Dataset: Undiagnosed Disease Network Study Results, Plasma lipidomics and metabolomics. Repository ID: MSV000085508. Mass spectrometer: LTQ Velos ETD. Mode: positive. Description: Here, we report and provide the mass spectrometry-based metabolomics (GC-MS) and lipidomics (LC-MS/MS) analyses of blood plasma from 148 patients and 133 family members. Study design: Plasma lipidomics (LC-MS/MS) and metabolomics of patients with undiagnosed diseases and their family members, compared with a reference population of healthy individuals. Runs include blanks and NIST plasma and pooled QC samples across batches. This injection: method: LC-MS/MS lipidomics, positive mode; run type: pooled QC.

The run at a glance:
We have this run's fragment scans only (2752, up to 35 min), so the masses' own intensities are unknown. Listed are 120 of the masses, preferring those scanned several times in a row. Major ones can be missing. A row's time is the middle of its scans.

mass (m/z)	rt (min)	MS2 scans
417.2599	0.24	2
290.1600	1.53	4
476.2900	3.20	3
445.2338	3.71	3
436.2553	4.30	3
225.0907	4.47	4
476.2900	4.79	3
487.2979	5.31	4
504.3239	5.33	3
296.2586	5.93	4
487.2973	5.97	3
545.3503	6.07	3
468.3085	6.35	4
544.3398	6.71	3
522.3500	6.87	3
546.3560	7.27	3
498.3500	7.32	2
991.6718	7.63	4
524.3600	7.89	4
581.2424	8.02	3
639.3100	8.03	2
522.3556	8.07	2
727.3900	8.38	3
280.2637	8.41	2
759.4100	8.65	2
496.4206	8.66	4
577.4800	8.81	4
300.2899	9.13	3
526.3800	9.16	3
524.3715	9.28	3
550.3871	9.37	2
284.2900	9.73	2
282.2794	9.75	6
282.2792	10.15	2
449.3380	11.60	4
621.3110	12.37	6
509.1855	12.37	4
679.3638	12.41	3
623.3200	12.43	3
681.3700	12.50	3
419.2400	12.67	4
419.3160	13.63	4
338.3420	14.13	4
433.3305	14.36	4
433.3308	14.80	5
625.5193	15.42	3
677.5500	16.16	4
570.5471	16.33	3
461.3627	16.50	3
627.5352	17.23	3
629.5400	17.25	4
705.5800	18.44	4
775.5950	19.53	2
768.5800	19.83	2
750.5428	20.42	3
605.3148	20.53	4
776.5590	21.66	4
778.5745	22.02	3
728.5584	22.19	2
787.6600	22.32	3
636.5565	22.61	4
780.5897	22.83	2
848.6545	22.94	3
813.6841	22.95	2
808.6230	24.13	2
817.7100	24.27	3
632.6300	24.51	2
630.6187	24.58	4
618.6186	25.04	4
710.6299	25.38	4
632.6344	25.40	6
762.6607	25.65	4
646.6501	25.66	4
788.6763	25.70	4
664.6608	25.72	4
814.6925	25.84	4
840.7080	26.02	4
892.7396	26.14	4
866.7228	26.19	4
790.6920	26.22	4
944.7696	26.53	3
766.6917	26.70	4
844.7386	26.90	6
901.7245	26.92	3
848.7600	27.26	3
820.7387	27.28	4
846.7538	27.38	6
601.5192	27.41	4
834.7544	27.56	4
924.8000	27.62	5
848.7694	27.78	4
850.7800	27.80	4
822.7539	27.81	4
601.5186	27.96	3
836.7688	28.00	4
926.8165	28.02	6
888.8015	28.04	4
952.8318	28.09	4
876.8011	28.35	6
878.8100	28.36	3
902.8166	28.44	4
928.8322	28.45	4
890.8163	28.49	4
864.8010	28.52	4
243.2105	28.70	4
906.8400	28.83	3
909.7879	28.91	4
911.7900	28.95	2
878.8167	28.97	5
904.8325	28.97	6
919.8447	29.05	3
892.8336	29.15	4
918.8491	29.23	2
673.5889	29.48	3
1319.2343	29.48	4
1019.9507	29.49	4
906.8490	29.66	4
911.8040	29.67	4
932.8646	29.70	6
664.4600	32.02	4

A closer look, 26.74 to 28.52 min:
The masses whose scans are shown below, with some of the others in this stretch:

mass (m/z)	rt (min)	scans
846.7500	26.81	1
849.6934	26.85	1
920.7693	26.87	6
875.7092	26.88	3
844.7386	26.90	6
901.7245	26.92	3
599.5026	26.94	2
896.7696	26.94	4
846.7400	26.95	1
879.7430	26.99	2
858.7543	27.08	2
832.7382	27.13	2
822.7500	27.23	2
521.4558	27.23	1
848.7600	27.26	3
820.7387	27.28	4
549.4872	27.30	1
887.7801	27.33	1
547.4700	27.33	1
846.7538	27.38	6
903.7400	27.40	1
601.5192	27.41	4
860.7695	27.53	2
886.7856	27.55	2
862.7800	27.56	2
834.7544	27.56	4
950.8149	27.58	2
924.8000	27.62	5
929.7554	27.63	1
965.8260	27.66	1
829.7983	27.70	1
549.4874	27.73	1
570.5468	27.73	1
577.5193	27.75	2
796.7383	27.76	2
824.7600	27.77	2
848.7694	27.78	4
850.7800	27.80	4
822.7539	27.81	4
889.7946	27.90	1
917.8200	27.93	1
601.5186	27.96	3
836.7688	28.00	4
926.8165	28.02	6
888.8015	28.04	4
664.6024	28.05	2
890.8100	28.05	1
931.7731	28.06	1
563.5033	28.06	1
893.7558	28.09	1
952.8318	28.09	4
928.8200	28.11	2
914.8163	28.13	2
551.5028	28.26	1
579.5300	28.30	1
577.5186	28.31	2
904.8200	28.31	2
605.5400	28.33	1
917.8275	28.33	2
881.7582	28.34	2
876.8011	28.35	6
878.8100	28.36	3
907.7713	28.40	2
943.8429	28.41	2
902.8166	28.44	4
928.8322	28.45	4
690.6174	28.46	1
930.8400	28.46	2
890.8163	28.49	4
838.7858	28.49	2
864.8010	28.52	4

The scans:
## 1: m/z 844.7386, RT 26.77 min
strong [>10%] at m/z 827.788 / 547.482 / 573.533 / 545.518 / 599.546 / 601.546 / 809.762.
The ion is C53H98NO6+. Confidence 0.97. Likely class: Glycerolipids.

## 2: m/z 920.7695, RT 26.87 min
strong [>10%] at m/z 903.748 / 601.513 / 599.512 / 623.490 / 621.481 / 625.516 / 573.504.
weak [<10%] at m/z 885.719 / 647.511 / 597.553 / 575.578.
The ion is C59H102NO6+.

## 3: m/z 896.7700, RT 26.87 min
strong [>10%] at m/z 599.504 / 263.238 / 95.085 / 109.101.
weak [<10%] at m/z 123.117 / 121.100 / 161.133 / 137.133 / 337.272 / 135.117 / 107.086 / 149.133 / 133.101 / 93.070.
Assigned ions: 599.504 C39H67O4+, 263.238 C18H31O+. triacylglycerol; TG 54:6; C57H98O6; [M+NH4]+.

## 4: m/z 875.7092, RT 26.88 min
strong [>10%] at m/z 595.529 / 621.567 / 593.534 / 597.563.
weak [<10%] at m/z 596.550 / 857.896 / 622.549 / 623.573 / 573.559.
Tentative composition C55H96NaO6+.

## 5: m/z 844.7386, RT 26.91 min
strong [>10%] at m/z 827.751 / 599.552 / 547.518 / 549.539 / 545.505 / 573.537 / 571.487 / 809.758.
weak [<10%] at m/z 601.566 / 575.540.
Tentative composition C53H98NO6+. Much of the strong signal is not assigned to this ion.

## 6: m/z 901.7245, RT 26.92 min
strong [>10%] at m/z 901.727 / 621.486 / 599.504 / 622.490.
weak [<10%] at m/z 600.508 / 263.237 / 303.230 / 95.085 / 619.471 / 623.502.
Comes out with scan 3, and together they fit one molecule, C57H98O6, as [M+NH4]+ there and [M+Na]+ here. So this ion is probably C57H98NaO6+.

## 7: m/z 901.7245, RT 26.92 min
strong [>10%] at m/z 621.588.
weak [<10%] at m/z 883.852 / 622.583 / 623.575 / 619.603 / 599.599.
Elutes with scan 3, and together they fit one molecule, C57H98O6, as [M+NH4]+ there and [M+Na]+ here. So this ion is probably C57H98NaO6+.

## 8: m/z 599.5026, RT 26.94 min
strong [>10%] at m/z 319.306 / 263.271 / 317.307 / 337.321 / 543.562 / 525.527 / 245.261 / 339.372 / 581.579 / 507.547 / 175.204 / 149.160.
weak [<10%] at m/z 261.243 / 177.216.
Tentative composition C39H67O4+. A better scan would help confirm this.

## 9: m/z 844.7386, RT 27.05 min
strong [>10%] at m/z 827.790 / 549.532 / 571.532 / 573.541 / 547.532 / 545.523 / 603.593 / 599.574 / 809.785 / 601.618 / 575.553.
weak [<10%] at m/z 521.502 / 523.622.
Tentative composition C53H98NO6+. A better scan would help confirm this.

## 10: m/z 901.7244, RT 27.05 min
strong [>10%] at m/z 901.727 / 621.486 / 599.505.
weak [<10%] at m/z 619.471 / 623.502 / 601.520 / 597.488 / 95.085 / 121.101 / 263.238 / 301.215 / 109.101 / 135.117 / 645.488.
Comes out with scan 3, and together they fit one molecule, C57H98O6, as [M+NH4]+ there and [M+Na]+ here. That would make the ion C57H98NaO6+.

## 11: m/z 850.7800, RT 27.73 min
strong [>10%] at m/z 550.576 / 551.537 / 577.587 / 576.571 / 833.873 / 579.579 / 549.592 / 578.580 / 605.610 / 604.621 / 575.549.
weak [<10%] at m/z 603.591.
Tentative composition C53H102NO6+. The selected precursor is its M+2 isotope peak.

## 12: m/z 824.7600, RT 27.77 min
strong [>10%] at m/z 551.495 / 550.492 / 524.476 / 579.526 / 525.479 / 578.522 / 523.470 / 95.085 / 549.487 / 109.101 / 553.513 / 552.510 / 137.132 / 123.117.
Tentative composition C51H100NO6+. The selected precursor is its M+2 isotope peak.

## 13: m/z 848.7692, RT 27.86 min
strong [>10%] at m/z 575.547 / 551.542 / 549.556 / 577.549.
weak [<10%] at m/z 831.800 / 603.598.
The ion is C53H102NO6+. A better scan would help confirm this.

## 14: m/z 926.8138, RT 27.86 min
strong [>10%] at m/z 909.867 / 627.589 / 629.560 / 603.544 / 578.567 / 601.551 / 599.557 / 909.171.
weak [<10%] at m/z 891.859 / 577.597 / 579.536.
The ion is C59H108NO6+. A better scan would help confirm this.

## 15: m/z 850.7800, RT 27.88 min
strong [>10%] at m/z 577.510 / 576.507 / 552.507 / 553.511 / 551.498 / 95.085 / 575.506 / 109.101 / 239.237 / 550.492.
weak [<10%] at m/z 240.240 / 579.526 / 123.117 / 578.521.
Tentative composition C53H102NO6+. The selected precursor is its M+2 isotope peak.

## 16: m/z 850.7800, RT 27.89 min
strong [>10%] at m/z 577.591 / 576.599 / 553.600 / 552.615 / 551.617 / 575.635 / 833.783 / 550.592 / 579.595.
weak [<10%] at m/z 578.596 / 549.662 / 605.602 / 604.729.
Tentative composition C53H102NO6+. The selected precursor is its M+2 isotope peak.

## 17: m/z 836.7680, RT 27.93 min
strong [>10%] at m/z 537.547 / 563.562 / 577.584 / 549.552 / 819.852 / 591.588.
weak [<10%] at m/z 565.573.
Tentative composition C52H102NO6+. A better scan would help confirm this. Confidence 0.78.

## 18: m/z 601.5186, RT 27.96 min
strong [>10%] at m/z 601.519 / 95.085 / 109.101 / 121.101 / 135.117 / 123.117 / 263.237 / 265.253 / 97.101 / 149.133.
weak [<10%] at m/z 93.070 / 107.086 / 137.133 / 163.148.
Tentative composition C39H69O4+. Confidence 0.85.

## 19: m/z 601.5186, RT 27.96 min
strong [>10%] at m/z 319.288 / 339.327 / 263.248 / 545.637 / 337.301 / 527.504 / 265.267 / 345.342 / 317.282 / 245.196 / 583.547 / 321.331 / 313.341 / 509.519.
Tentative composition C39H69O4+.

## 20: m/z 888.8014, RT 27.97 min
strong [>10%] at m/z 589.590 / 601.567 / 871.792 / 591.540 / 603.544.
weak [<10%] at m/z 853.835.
Tentative composition C56H106NO6+. Confidence 0.80.

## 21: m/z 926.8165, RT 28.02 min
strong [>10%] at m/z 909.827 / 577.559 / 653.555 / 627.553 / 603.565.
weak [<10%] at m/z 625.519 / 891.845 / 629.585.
Tentative composition C59H108NO6+. Much of the strong signal is not assigned to this ion.

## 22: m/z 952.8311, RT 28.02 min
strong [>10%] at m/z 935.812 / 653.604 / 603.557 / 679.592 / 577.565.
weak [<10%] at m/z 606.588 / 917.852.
Tentative composition C61H110NO6+. A better scan would help confirm this.

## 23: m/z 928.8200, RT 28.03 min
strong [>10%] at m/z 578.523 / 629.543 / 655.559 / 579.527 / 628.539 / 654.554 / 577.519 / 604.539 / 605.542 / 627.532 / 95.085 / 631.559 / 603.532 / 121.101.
Tentative composition C59H108NO6+. The selected precursor is its M+2 isotope peak.

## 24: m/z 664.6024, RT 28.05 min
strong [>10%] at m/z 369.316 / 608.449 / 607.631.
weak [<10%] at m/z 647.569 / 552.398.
Tentative composition C45H78NO2+. Confidence 0.61.
Chance of each structure for C45H74O2 [M+NH4]+:
  CCC=CCC=CCCCCCCCCCC(=O)OC1CCC2(C)C(=CCC3C2CCC2(C)C(C(C)C=CC(C)C(C)C)CCC32)C1 (16%)
  CCCCCC=CCC=CCCCCCCCC(=O)OC1CCC2(C)C(=CCC3C2CCC2(C)C(C(C)CCC=C(C)C)CCC32)C1 (15%)
  none of these (69%)

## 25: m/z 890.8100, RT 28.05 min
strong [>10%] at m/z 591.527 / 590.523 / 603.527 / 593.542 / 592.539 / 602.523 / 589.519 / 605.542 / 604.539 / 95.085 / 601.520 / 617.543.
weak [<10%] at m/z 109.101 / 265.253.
Tentative composition C56H106NO6+. The selected precursor is its M+2 isotope peak.

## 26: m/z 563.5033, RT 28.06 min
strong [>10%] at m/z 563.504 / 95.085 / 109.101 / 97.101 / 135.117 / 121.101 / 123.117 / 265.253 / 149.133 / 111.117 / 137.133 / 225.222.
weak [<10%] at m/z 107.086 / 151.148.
The ion is C36H67O4+. Confidence 0.99. Likely class: Glycerolipids.

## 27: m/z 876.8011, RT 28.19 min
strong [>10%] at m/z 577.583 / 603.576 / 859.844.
The ion is C55H106NO6+. A better scan would help confirm this.

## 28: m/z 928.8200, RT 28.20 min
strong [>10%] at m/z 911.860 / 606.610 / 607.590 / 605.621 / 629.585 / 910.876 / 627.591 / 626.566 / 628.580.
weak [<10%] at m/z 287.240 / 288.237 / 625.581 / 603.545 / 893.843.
Tentative composition C59H108NO6+. The selected precursor is its M+2 isotope peak. Confidence 0.64.

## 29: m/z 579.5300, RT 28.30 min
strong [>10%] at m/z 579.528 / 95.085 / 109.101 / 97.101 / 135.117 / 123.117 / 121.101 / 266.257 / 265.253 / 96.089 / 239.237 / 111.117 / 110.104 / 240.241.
Low-mass fragments fit 135.117 C10H15+, 123.117 C9H15+, 109.101 C8H13+, 97.101 C7H13+, 95.085 C7H11+. No confident formula. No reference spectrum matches.

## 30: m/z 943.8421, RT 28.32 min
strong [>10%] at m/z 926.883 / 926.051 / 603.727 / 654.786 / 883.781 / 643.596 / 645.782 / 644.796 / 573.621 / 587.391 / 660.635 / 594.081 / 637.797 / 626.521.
Tentative composition C59H111N2O6+. Another ion of the same compound would help confirm this.

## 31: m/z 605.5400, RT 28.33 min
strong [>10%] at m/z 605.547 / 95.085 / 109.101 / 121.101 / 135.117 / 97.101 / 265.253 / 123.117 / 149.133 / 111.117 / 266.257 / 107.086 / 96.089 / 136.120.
Low-mass fragments fit 135.117 C10H15+, 121.101 C9H13+, 109.101 C8H13+, 97.101 C7H13+, 95.085 C7H11+. Tentative formulas, best first: C41H69N2O+ 0.17. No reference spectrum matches.

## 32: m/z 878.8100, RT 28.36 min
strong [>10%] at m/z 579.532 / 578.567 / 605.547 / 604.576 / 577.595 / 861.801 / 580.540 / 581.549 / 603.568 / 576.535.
Tentative composition C55H106NO6+. The selected precursor is its M+2 isotope peak.

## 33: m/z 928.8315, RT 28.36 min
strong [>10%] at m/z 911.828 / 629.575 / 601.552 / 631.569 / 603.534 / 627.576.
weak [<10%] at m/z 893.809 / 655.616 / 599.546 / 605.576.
The ion is C59H110NO6+. Confidence 0.97. Likely class: Glycerolipids. A better scan would help confirm this.

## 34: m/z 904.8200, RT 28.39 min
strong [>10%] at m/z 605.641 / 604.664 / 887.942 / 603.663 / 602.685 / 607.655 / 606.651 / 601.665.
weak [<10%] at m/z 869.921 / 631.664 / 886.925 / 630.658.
Tentative composition C57H108NO6+. The selected precursor is its M+2 isotope peak.

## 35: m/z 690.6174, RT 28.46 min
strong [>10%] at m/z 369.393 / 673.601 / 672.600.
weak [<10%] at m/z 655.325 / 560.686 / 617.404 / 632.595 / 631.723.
Tentative composition C47H80NO2+.

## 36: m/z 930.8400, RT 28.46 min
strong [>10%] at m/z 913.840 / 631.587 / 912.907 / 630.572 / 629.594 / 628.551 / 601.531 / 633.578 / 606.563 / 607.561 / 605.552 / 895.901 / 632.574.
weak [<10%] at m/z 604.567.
The ion is C59H110NO6+. The selected precursor is its M+2 isotope peak.

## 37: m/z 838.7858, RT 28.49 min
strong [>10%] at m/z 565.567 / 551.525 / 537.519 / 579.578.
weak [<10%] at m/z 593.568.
Tentative composition C52H104NO6+.

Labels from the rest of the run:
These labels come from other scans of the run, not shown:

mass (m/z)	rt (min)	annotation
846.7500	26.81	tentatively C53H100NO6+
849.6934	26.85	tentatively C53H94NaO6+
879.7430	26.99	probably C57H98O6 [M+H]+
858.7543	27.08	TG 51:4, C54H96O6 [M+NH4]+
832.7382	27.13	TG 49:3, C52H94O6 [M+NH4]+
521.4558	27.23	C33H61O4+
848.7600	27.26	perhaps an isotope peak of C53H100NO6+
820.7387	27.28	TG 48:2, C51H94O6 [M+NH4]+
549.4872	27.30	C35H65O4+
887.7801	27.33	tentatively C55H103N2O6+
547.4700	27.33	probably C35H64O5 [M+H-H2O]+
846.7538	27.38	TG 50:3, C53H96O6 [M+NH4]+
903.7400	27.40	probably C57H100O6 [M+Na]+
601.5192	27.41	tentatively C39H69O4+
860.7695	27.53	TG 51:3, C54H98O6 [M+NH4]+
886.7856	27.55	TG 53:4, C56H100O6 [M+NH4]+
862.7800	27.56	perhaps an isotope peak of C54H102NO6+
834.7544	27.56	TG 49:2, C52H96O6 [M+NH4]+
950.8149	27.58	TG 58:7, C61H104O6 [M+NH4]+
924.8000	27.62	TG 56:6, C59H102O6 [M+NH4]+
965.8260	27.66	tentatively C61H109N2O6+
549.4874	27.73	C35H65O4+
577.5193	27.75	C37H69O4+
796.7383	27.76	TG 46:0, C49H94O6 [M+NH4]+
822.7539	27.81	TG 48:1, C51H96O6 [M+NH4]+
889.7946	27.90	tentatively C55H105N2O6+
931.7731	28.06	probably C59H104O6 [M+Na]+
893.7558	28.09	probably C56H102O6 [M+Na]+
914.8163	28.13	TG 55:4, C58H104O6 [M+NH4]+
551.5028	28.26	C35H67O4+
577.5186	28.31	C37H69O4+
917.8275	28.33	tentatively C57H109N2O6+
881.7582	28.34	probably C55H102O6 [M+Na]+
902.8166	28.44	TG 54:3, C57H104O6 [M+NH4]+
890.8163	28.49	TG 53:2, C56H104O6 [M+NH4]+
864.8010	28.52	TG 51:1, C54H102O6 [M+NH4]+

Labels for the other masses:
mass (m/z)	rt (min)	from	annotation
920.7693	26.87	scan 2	probably C59H102NO6+
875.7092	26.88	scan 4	tentatively C55H96NaO6+
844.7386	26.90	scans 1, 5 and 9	C53H98NO6+
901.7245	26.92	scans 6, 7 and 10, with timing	probably [M+Na]+ of the molecule that gives 896.7696 (TG 54:6)
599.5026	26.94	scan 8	tentatively C39H67O4+
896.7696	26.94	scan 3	TG 54:6, C57H98O6 [M+NH4]+
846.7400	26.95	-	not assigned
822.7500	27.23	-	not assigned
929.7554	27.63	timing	probably [M+Na]+ of the molecule that gives 924.8000 (TG 56:6)
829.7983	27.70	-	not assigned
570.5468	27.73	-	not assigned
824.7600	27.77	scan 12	perhaps an isotope peak of C51H100NO6+
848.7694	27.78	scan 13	probably C53H102NO6+
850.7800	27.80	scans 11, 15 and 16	perhaps an isotope peak of C53H102NO6+
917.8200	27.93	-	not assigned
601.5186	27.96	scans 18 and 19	tentatively C39H69O4+
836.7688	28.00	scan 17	tentatively C52H102NO6+
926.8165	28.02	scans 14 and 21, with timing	probably [M+NH4]+ of the molecule that gives 931.7731 (C59H104O6)
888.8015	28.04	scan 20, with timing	probably [M+NH4]+ of the molecule that gives 893.7558 (C56H102O6)
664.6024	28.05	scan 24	tentatively C45H78NO2+
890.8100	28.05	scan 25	perhaps an isotope peak of C56H106NO6+
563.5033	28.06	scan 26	C36H67O4+
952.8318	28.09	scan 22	tentatively C61H110NO6+
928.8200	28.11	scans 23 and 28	perhaps an isotope peak of C59H108NO6+
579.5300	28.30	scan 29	not assigned
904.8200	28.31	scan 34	perhaps an isotope peak of C57H108NO6+
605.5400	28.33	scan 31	not assigned
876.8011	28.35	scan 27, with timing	probably [M+NH4]+ of the molecule that gives 881.7582 (C55H102O6)
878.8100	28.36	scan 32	perhaps an isotope peak of C55H106NO6+
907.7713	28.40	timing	probably [M+Na]+ of the molecule that gives 902.8166 (TG 54:3)
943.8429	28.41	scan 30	tentatively C59H111N2O6+
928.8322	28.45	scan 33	probably C59H110NO6+
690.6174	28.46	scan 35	tentatively C47H80NO2+
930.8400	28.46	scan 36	perhaps an isotope peak of C59H110NO6+
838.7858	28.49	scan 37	tentatively C52H104NO6+

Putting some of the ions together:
- At 26.94 min, 2 masses probably come from one molecule, TG 54:6 (C57H98O6): 896.7696 [M+NH4]+ and 901.7245 [M+Na]+.
- At 27.62 min, 2 masses probably come from one molecule, TG 56:6 (C59H102O6): 924.8000 [M+NH4]+ and 929.7554 [M+Na]+.
- At 28.06 min, 2 masses probably come from one molecule, C59H104O6: 931.7731 [M+Na]+ and 926.8165 [M+NH4]+.
- At 28.09 min, 2 masses probably come from one molecule, C56H102O6: 893.7558 [M+Na]+ and 888.8015 [M+NH4]+.
- At 28.34 min, 2 masses probably come from one molecule, C55H102O6: 881.7582 [M+Na]+ and 876.8011 [M+NH4]+.
- At 28.44 min, 2 masses probably come from one molecule, TG 54:3 (C57H104O6): 902.8166 [M+NH4]+ and 907.7713 [M+Na]+.